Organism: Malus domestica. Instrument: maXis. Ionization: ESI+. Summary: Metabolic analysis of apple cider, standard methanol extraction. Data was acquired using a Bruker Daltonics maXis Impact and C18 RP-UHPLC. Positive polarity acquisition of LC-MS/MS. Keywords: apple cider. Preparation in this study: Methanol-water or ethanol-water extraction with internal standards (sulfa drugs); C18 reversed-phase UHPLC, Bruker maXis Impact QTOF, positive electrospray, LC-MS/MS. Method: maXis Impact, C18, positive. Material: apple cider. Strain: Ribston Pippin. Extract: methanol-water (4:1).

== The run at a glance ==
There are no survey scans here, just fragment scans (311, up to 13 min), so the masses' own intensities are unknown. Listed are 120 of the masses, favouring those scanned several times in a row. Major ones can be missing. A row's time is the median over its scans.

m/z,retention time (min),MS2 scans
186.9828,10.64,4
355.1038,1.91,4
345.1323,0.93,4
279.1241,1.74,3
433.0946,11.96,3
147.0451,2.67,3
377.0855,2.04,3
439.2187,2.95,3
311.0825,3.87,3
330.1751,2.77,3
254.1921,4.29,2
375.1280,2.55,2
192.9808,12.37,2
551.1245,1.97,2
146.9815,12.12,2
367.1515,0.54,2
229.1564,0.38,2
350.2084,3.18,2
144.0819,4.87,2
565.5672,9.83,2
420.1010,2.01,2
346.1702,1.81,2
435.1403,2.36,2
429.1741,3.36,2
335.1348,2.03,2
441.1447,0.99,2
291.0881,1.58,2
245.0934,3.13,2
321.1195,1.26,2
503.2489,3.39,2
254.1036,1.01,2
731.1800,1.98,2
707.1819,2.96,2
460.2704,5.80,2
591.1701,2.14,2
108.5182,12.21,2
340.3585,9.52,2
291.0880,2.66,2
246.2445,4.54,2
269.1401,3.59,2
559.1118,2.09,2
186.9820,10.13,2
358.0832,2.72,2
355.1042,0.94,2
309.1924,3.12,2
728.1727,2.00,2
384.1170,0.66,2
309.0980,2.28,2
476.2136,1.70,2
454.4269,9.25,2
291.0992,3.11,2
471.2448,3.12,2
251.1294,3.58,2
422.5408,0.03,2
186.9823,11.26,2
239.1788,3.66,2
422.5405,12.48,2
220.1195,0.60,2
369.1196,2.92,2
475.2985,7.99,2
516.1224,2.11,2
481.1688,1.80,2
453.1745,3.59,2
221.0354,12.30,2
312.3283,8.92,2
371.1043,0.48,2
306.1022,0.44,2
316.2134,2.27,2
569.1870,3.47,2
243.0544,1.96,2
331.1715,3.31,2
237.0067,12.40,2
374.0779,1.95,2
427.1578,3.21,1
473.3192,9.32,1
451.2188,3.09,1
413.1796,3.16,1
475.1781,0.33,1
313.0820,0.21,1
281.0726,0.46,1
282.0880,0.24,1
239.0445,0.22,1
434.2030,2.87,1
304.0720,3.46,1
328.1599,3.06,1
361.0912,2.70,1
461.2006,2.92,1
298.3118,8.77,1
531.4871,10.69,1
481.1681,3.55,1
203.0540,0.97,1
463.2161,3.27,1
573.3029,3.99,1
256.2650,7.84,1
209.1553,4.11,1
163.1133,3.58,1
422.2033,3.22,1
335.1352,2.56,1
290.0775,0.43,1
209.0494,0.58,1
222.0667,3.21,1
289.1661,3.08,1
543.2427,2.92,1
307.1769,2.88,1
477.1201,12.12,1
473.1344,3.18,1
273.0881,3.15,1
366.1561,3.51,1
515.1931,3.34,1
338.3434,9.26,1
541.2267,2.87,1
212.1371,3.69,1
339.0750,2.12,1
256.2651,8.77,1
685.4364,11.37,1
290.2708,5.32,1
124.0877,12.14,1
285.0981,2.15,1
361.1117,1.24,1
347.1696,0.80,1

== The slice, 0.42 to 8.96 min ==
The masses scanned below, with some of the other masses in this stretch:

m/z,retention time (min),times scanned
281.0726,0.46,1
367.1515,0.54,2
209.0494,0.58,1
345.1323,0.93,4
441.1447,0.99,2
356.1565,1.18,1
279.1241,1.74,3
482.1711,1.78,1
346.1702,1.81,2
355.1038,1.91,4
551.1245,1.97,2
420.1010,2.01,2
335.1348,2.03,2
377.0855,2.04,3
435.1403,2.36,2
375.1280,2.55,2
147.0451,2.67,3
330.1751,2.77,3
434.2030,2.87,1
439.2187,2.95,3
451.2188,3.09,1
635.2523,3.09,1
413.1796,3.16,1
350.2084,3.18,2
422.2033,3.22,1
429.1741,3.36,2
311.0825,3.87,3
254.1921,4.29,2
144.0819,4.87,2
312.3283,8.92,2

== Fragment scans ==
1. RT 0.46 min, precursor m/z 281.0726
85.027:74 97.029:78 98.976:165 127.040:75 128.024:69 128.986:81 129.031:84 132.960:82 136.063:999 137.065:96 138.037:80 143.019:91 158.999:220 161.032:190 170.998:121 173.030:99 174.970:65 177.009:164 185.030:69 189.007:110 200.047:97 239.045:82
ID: No confident match or formula.

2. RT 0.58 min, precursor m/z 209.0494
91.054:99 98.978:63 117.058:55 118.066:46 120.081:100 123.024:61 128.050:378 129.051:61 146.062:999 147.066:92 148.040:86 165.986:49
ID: By mass alone: 128.050 C9H6N+, 120.081 C8H10N+, 91.054 C7H7+. Candidate ion formulas, none certain: C10H10ClN2O+, score 0.47.

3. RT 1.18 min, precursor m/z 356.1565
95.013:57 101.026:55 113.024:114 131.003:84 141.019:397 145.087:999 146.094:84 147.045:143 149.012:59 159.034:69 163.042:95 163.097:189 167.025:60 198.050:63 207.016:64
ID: Likely formula C13H22O10 ([M+NH4]+, ion C13H26NO10+).
Peak assignments: 95.013 C5H3O2+; 113.024 C5H5O3+; 141.019 C6H5O4+; 145.087 C7H13O3+; 147.045 C9H7O2+; 163.097 C7H15O4+

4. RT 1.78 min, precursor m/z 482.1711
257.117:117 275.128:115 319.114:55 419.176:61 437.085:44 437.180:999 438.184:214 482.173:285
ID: Best ion formula, uncertain: C21H30NaO11+. The selected precursor is its M+1 isotope peak.

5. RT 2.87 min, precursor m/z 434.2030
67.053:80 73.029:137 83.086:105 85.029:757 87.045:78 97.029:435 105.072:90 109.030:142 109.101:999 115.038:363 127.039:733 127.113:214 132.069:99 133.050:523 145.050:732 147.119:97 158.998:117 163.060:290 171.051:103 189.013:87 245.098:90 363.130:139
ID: Likely formula C19H28O10 ([M+NH4]+, ion C19H32NO10+).
Peak assignments: 73.029 C3H5O2+; 83.086 C6H11+; 85.029 C4H5O2+; 87.045 C4H7O2+; 97.029 C5H5O2+; 109.030 C6H5O2+; 109.101 C8H13+; 127.039 C6H7O3+; 127.113 C8H15O+; 133.050 C5H9O4+; 145.050 C6H9O4+; 163.060 C6H11O5+; 171.051 C4H11O7+; 363.130 C15H23O10+ loss of C4H9N

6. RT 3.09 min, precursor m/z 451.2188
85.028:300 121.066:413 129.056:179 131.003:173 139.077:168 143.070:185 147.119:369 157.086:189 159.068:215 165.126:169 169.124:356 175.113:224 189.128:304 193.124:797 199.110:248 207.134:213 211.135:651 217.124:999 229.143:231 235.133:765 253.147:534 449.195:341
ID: Likely formula C20H34O11 ([M+H]+, ion C20H35O11+).
Peak assignments: 85.028 C4H5O2+; 121.066 C8H9O+; 129.056 C6H9O3+; 139.077 C8H11O2+; 143.070 C7H11O3+; 157.086 C8H13O3+; 169.124 C10H17O2+; 175.113 C12H15O+; 189.128 C13H17O+; 193.124 C12H17O2+; 211.135 C12H19O3+; 217.124 C14H17O2+; 229.143 C12H21O4+; 235.133 C14H19O3+
Possible structures for C20H34O11 [M+H]+ (probability): CC(CC=CCC(C)C(CC(=O)O)OC1OC(CO)C(O)C(O)C1O)C(O)CC(=O)O, p=23%; not listed, p=77%

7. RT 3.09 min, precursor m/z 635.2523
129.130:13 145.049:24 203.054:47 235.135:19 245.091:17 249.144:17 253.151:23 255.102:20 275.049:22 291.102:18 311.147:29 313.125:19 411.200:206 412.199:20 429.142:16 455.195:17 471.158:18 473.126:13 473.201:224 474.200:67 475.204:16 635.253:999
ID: Likely formula C26H44O16 ([M+Na]+, ion C26H44NaO16+).
Peak assignments: 145.049 C6H9O4+; 203.054 C6H12NaO6+; 235.135 C14H19O3+; 311.147 C14H24NaO6+; 313.125 C22H17O2+; 411.200 C19H32NaO8+; 473.126 C18H26NaO13+; 473.201 C20H34NaO11+; 635.253 C26H44NaO16+ precursor
Possible structures for C26H44O16 [M+Na]+ (probability): CC(CC=CCC(C)C(CC(=O)O)OC1OC(CO)C(O)C(O)C1O)C(CC(=O)O)OC1OC(CO)C(O)C(O)C1O, p=13%; not listed, p=87%

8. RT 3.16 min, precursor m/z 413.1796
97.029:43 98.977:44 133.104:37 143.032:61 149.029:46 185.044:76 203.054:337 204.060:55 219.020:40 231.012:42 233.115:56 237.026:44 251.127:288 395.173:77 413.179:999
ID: Likely formula C18H30O9 ([M+Na]+, ion C18H30NaO9+).
Peak assignments: 97.029 C5H5O2+; 143.032 C4H8NaO4+; 203.054 C6H12NaO6+; 231.012 C6H8NaO8+; 233.115 C12H18NaO3+; 237.026 C7H9O9+; 251.127 C12H20NaO4+; 413.179 C18H30NaO9+ precursor

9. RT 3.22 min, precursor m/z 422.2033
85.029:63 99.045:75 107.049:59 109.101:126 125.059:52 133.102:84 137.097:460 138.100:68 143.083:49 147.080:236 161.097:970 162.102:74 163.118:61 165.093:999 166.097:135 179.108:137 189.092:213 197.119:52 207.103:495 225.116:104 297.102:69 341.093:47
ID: Likely formula C18H28O10 ([M+NH4]+, ion C18H32NO10+).
Peak assignments: 85.029 C4H5O2+; 99.045 C5H7O2+; 107.049 C7H7O+; 109.101 C8H13+; 125.059 C7H9O2+; 133.102 C10H13+; 137.097 C9H13O+; 147.080 C10H11O+; 161.097 C11H13O+; 179.108 C11H15O2+; 189.092 C12H13O2+; 197.119 C11H17O3+; 207.103 C12H15O3+; 225.116 C15H15NO+•
Possible structures for C18H28O10 [M+NH4]+ (probability): CC(=CC=CCC(C)C(O)CC(=O)O)C(=O)OC1OC(CO)C(O)C(O)C1O, p=6%; CC(=CC=CCC(C)C(CC(=O)O)OC1OC(CO)C(O)C(O)C1O)C(=O)O, p=4%; not listed, p=90%

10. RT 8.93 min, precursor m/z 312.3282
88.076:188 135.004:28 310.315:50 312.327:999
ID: Ion formula C20H42NO+; adduct and structure open.
Peak assignments: 88.076 C4H10NO+; 312.327 C20H42NO+ precursor
Possible structures for C20H41NO [M+H]+ (probability): 4-hexadecylmorpholine, CCCCCCCCCCCCCCCCN1CCOCC1, p=12%; not listed, p=88%

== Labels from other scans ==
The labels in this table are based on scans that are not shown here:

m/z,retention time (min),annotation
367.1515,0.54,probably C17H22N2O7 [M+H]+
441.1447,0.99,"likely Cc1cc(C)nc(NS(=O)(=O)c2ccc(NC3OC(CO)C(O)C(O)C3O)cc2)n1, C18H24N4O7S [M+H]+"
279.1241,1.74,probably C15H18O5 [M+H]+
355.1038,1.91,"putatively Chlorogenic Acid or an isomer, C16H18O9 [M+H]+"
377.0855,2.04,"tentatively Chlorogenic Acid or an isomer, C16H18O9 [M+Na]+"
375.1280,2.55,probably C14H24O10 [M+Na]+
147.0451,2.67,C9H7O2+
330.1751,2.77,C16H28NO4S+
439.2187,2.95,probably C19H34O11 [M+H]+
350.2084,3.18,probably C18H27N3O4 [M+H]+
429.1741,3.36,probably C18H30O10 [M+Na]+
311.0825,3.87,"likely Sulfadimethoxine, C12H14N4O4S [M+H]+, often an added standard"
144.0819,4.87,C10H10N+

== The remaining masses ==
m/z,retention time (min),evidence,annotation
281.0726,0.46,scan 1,unassigned
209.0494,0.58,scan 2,unassigned
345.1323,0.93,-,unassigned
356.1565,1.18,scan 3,probably C13H22O10 [M+NH4]+
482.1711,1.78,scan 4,perhaps an isotope peak of C21H30NaO11+
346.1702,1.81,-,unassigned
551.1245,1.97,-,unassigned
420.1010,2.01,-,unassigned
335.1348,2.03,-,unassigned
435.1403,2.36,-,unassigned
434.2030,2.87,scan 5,probably C19H28O10 [M+NH4]+
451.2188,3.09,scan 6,probably C20H34O11 [M+H]+
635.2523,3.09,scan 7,probably C26H44O16 [M+Na]+
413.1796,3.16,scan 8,probably C18H30O9 [M+Na]+
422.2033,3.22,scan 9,probably C18H28O10 [M+NH4]+
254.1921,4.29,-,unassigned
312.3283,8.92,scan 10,C20H42NO+